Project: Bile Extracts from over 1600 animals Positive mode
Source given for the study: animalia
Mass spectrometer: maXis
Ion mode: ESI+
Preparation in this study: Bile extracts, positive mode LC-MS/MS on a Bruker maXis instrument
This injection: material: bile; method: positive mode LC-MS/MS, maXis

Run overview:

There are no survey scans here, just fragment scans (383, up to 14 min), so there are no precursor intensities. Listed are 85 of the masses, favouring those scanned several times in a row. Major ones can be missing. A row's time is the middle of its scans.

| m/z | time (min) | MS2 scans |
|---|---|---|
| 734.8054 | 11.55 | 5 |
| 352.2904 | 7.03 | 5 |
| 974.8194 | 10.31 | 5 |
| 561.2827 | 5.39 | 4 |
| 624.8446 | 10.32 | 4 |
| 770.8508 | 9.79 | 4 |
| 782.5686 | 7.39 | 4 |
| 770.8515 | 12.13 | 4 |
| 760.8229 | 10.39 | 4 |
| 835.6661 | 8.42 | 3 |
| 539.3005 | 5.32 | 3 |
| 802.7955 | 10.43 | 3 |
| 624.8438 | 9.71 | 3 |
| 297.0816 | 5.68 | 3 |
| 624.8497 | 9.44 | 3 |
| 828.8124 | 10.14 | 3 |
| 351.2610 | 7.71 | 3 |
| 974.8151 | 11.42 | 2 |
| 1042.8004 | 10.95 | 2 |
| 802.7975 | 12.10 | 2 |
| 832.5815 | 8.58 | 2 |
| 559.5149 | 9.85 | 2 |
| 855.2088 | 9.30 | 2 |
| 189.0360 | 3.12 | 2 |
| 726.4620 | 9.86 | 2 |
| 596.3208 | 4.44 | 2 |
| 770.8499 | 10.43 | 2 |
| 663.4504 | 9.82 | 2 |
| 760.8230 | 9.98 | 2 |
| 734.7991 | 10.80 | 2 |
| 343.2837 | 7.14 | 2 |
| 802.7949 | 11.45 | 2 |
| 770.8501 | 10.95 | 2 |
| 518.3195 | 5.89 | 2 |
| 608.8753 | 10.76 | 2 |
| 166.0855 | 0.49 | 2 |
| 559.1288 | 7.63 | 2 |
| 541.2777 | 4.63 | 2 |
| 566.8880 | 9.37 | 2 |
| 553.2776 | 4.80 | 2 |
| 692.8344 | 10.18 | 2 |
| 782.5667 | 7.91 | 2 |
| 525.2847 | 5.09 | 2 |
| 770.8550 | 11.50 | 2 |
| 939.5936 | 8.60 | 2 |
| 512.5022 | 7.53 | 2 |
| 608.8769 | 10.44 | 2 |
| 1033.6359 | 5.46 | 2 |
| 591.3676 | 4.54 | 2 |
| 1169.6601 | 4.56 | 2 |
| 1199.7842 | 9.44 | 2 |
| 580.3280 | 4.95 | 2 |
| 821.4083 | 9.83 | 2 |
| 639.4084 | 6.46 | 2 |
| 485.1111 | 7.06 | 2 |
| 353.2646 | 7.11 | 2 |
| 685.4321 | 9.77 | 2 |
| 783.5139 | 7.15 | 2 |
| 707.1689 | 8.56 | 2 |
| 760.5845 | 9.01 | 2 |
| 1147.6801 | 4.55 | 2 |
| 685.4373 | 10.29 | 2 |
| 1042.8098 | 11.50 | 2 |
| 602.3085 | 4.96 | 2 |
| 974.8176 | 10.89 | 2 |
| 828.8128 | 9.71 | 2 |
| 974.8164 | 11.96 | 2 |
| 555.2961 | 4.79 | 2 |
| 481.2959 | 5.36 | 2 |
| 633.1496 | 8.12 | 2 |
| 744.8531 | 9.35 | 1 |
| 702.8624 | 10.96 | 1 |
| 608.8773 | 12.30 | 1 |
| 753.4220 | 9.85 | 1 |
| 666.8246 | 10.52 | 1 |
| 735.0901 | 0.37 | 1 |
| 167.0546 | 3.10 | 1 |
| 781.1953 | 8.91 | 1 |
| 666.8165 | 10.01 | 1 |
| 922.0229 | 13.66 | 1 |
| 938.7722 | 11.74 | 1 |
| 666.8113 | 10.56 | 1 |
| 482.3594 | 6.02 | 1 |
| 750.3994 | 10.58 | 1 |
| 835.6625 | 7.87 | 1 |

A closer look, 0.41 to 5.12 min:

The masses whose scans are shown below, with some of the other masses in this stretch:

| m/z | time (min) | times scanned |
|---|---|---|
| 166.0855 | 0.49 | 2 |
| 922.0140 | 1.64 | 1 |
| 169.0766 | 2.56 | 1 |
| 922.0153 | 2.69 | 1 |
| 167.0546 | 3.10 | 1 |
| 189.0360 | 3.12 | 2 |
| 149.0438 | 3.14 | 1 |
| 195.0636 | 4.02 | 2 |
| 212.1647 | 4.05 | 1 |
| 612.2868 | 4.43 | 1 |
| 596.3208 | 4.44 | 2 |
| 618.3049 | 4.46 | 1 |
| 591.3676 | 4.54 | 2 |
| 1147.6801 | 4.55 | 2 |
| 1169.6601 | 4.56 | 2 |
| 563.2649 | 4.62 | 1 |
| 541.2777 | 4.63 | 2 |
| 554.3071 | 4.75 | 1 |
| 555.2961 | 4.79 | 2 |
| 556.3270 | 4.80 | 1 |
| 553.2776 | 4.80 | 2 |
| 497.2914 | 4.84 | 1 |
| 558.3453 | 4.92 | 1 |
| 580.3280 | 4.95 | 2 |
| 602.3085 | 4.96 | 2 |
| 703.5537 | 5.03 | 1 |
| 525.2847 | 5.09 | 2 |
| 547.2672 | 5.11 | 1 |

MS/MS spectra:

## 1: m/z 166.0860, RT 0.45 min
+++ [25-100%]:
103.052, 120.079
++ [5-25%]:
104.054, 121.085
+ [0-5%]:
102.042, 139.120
Best ion formula, uncertain: C9H12NO2+. A better scan would help confirm this.

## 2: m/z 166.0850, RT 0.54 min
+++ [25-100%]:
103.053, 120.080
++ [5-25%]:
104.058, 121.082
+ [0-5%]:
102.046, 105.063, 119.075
Best structure, with high confidence: Phenylalanine, NC(Cc1ccccc1)C(=O)O (C9H11NO2, [M+H]+). (p = 0.92). Likely class: Carboxylic acids and derivatives.
Assigned peaks:
- 103.053 C8H7+ (CH5NO2 lost)
- 120.080 C8H10N+ phenylalanine immonium
Structure candidates for C9H11NO2 [M+H]+, most likely first:
- Phenylalanine, NC(Cc1ccccc1)C(=O)O 0.92
- something else 0.08

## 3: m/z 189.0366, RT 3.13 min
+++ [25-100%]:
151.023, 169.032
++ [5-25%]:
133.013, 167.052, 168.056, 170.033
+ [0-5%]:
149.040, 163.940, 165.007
Best ion formula, uncertain: C5H10NaO6+. This ion alone may not settle the call. Much of the strong signal is not assigned to this ion.

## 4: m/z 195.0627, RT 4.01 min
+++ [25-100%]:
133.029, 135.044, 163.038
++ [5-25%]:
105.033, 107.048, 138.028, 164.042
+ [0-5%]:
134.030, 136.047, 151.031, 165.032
Likely formula C10H10O4 ([M+H]+, ion C10H11O4+). (p = 0.99).
Assigned peaks:
- 105.033 C7H5O+ (C3H6O3 lost)
- 107.048 C7H7O+ (C3H4O3 lost)
- 133.029 C8H5O2+ (C2H6O2 lost)
- 135.044 C8H7O2+ (C2H4O2 lost)
- 163.038 C9H7O3+ (CH4O lost)
Structure candidates for C10H10O4 [M+H]+, most likely first:
- Dimethyl phthalate, COC(=O)c1ccccc1C(=O)OC 0.38
- something else 0.62

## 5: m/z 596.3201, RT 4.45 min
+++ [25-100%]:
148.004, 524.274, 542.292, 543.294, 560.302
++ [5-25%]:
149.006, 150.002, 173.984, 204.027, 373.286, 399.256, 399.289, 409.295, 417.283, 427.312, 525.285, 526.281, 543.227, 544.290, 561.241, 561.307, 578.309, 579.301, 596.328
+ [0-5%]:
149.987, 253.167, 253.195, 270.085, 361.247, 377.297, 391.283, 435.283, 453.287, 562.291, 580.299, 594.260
C29H51NO8S, [M+Na]+: OC(CCC(C)C1CCC2C3C(O)CC4CC(O)CCC4(C)C3CC(O)C12C)C(C)C(=O)NCCS(=O)(=O)O or an isomer (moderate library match).
Assigned peaks:
- 150.002 C3H4NO6+
- 204.027 C8H7NNaO4+
- 578.309 C29H49NNaO7S+ (H2O lost)
- 596.328 C29H51NNaO8S+ (precursor)

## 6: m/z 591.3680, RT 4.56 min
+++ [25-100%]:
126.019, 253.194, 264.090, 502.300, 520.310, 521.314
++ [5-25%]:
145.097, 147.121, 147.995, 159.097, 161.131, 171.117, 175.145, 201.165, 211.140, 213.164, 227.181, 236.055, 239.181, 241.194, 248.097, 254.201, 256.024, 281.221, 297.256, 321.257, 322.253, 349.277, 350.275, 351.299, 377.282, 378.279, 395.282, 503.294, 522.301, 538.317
Tentatively CC(CCC(O)C(C)C(=O)NCCS(=O)(=O)O)C1CCC2C3C(O)CC4CC(O)CCC4(C)C3CC(O)C12C (C29H51NO8S, [M+NH4]+). (p = 0.57).
Assigned peaks:
- 126.019 C5H4NO3+
- 145.097 C6H13N2O2+
- 147.121 C8H19S+
- 161.131 C12H17+
- 171.117 C13H15+
- 175.145 C8H19N2O2+
- 213.164 C16H21+
- 236.055 C11H10NO5+
- 241.194 C18H25+
- 248.097 C10H18NO4S+
- 253.194 C19H25+
- 264.090 C10H18NO5S+
- 281.221 C16H29N2O2+
- 297.256 C22H33+
- 349.277 C19H41O3S+
- 351.299 C21H39N2O2+
- 502.300 C29H44NO4S+
- 503.294 C28H43N2O4S+
- 520.310 C29H46NO5S+
- 538.317 C29H48NO6S+ (2 H2O + NH3 lost)
Structure candidates for C29H51NO8S [M+NH4]+, most likely first:
- CC(CCC(O)C(C)C(=O)NCCS(=O)(=O)O)C1CCC2C3C(O)CC4CC(O)CCC4(C)C3CC(O)C12C 0.57
- something else 0.43

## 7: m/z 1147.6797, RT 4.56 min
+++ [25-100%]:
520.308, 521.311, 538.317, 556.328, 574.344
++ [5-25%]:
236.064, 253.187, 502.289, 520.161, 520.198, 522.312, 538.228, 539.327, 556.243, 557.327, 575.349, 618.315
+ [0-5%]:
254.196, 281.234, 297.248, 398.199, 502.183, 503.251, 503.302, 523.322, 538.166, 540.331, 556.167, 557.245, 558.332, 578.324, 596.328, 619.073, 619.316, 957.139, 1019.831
Appears at about the same time as scan 6, and the two masses fit one molecule, C29H51NO8S, as [M+NH4]+ there and [2M+H]+ here. That would make the ion C58H103N2O16S2+.

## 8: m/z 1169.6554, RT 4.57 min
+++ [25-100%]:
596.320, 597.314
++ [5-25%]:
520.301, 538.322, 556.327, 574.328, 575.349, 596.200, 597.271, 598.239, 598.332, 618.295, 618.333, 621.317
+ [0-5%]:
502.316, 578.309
Comes out with scan 6, and the two masses fit one molecule, C29H51NO8S, as [M+NH4]+ there and [2M+Na]+ here. That would make the ion C58H102N2NaO16S2+.

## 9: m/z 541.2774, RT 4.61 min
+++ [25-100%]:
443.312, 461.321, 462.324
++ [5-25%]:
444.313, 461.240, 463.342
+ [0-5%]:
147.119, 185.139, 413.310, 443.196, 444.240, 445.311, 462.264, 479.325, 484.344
Likely CC(CCC(CCO)OS(=O)(=O)O)C1CCC2C3C(O)CC4CC(O)CCC4(C)C3CC(O)C12C or a close isomer (C26H46O8S, [M+Na]+). (p = 0.76). Likely class: Steroids and steroid derivatives.
Assigned peaks:
- 147.119 C8H19S+
- 443.312 C26H44NaO4+ (H2O4S lost)
- 461.321 C26H46NaO5+ (SO3 lost)

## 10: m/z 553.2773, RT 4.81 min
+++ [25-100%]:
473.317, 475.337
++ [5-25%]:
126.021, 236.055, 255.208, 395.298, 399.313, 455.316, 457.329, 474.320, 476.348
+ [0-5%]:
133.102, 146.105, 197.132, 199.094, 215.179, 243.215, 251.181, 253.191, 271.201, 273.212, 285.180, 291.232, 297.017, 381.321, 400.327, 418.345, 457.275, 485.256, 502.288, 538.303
Likely formula C27H46O8S ([M+Na]+, ion C27H46NaO8S+). Much of the strong signal is not assigned to this ion.

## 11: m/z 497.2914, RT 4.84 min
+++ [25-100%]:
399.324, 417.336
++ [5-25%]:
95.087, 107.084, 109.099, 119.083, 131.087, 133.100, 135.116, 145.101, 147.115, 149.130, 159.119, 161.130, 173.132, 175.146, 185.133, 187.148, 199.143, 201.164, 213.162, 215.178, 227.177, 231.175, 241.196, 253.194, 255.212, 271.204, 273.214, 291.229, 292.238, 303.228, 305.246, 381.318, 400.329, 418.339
CARP toxin, C27H48O8S, [M+H-2H2O]+, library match (level 2). SMILES CC(CCCC(CO)COS(=O)(=O)O)C1CCC2C3C(O)CC4CC(O)CCC4(C)C3CC(O)C12C. (Steroids and steroid derivatives).
Assigned peaks:
- 95.087 C7H11+
- 107.084 C8H11+
- 109.099 C8H13+
- 131.087 C10H11+
- 133.100 C10H13+
- 135.116 C10H15+
- 145.101 C11H13+
- 159.119 C9H19S+
- 173.132 C13H17+
- 185.133 C14H17+
- 187.148 C14H19+
- 201.164 C15H21+
- 213.162 C16H21+
- 215.178 C16H23+
- 227.177 C17H23+
- 253.194 C19H25+
- 271.204 C19H27O+
- 291.229 C19H31O2+
- 305.246 C20H33O2+
- 381.318 C24H45OS+
- 399.324 C27H43O2+ (H2O4S lost)
- 417.336 C27H45O3+ (SO3 lost)

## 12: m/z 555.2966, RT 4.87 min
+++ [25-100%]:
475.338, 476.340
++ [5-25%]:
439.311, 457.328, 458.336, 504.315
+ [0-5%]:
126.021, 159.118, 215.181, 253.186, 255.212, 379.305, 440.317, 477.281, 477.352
Likely formula C27H48O8S ([M+Na]+, ion C27H48NaO8S+). (p = 0.96). Likely class: Steroids and steroid derivatives.
Assigned peaks:
- 457.328 C27H46NaO4+ (H2O4S lost)
- 475.338 C27H48NaO5+ (SO3 lost)

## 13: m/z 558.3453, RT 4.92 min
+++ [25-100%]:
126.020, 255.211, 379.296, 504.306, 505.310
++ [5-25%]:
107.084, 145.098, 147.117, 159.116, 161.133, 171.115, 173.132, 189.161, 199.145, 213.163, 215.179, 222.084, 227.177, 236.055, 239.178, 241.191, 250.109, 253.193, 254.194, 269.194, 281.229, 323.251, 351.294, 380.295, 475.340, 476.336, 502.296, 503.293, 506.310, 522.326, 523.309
Likely formula C29H51NO7S ([M+H]+, ion C29H52NO7S+). (p = 0.90). Likely class: Steroids and steroid derivatives.
Assigned peaks:
- 107.084 C8H11+
- 126.020 C2H8NO3S+
- 147.117 C11H15+
- 159.116 C12H15+
- 161.133 C12H17+
- 173.132 C13H17+
- 213.163 C16H21+
- 215.179 C16H23+
- 227.177 C17H23+
- 239.178 C18H23+
- 253.193 C19H25+
- 255.211 C19H27+
- 269.194 C16H29OS+
- 281.229 C18H33S+
- 379.296 C27H39O+
- 522.326 C29H48NO5S+ (2 H2O lost)
- 523.309 C29H47O6S+ (H2O + NH3 lost)
Structure candidates for C29H51NO7S [M+H]+, most likely first:
- CC(CCCC(C)C1CCC2C3C(O)CC4CC(O)CCC4(C)C3CC(O)C12C)C(=O)NCCS(=O)(=O)O 0.44
- something else 0.56

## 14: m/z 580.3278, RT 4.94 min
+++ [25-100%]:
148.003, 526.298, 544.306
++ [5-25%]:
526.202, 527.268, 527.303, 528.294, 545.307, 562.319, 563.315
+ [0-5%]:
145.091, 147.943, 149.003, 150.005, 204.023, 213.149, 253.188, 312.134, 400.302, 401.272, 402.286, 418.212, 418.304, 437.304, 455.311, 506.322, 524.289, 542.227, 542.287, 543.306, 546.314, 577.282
Elutes with scan 13, and together they fit one molecule, C29H51NO7S, as [M+H]+ there and [M+Na]+ here. So this ion is probably C29H51NNaO7S+.
Assigned peaks:
- 149.003 C6H6NaOS+
- 562.319 C29H49NNaO6S+ (H2O lost)

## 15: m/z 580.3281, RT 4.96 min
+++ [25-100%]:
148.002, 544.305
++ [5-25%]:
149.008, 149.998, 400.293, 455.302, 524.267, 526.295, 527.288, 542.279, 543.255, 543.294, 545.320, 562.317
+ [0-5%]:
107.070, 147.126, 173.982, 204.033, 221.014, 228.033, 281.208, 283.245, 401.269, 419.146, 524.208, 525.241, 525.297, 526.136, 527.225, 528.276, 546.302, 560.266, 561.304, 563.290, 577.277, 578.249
Elutes with scan 13, and together they fit one molecule, C29H51NO7S, as [M+H]+ there and [M+Na]+ here. So this ion is probably C29H51NNaO7S+.
Assigned peaks:
- 149.998 C5H5NNaOS+
- 173.982 C3H5NNaO4S+
- 204.033 C7H10NO4S+
- 524.267 C25H43NNaO7S+ (C4H8 lost)
- 562.317 C29H49NNaO6S+ (H2O lost)

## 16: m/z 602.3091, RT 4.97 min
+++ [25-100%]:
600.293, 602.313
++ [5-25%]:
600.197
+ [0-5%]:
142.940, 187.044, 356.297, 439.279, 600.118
Elutes with scan 13, and together they fit one molecule, C29H51NO7S, as [M+H]+ there and [M+2Na-H]+ here. Without that clue: Formula candidates: C31H49NNaO7S+ 0.11.

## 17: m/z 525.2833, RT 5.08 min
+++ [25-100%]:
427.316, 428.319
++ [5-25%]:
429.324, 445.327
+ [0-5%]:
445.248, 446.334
Likely formula C26H46O7S ([M+Na]+, ion C26H46NaO7S+). (p = 0.97). Likely class: Steroids and steroid derivatives.
Assigned peaks:
- 427.316 C26H44NaO3+ (H2O4S lost)
- 445.327 C26H46NaO4+ (SO3 lost)

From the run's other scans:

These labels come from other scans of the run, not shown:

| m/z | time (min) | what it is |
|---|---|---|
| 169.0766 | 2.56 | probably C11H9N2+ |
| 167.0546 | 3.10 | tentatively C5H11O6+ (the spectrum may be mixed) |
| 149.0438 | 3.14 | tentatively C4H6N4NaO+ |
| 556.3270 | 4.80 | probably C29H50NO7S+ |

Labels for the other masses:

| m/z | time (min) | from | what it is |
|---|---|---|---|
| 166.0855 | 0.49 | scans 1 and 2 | Phenylalanine, C9H11NO2 [M+H]+ |
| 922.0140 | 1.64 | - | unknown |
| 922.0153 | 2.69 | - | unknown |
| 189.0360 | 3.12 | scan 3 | tentatively C5H10NaO6+ (the spectrum may be mixed) |
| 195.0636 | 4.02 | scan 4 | probably C10H10O4 [M+H]+ |
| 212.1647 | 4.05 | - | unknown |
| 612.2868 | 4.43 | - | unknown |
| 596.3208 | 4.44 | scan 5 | tentatively CC(CCC(O)C(C)C(=O)NCCS(=O)(=O)O)C1CCC2C3C(O)CC4CC(O)CCC4(C)C3CC(O)C12C or an isomer, C29H51NO8S [M+Na]+ |
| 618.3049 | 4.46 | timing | probably [M+2Na-H]+ of the molecule that gives 591.3676 (C29H51NO8S) |
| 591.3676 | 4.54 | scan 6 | tentatively CC(CCC(O)C(C)C(=O)NCCS(=O)(=O)O)C1CCC2C3C(O)CC4CC(O)CCC4(C)C3CC(O)C12C, C29H51NO8S [M+NH4]+ |
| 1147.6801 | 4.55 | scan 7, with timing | probably [2M+H]+ of the molecule that gives 591.3676 (C29H51NO8S) |
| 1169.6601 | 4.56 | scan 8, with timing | probably [2M+Na]+ of the molecule that gives 591.3676 (C29H51NO8S) |
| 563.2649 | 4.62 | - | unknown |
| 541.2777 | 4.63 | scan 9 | likely CC(CCC(CCO)OS(=O)(=O)O)C1CCC2C3C(O)CC4CC(O)CCC4(C)C3CC(O)C12C or an isomer, C26H46O8S [M+Na]+ |
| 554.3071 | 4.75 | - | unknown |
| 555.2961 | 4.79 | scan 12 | probably C27H48O8S [M+Na]+ |
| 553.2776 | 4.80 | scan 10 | probably C27H46O8S [M+Na]+ (the spectrum may be mixed) |
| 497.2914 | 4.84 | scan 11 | putatively CARP toxin, C27H48O8S [M+H-2H2O]+ |
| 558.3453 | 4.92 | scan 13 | probably C29H51NO7S [M+H]+ |
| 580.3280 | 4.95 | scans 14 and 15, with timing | probably [M+Na]+ of the molecule that gives 558.3453 (C29H51NO7S) |
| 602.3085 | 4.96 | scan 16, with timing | probably [M+2Na-H]+ of the molecule that gives 558.3453 (C29H51NO7S) |
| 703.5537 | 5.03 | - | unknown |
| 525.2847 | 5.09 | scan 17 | probably C26H46O7S [M+Na]+ |
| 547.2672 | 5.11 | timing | probably [M+2Na-H]+ of the molecule that gives 525.2847 (C26H46O7S) |

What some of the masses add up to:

- At 4.54 min, 4 masses probably come from one molecule, tentatively CC(CCC(O)C(C)C(=O)NCCS(=O)(=O)O)C1CCC2C3C(O)CC4CC(O)CCC4(C)C3CC(O)C12C (C29H51NO8S): 591.3676 [M+NH4]+, 618.3049 [M+2Na-H]+, 1147.6801 [2M+H]+ and 1169.6601 [2M+Na]+.
- At 4.92 min, 3 masses probably come from one molecule, C29H51NO7S: 558.3453 [M+H]+, 580.3280 [M+Na]+ and 602.3085 [M+2Na-H]+.
- At 5.09 min, 2 masses probably come from one molecule, C26H46O7S: 525.2847 [M+Na]+ and 547.2672 [M+2Na-H]+.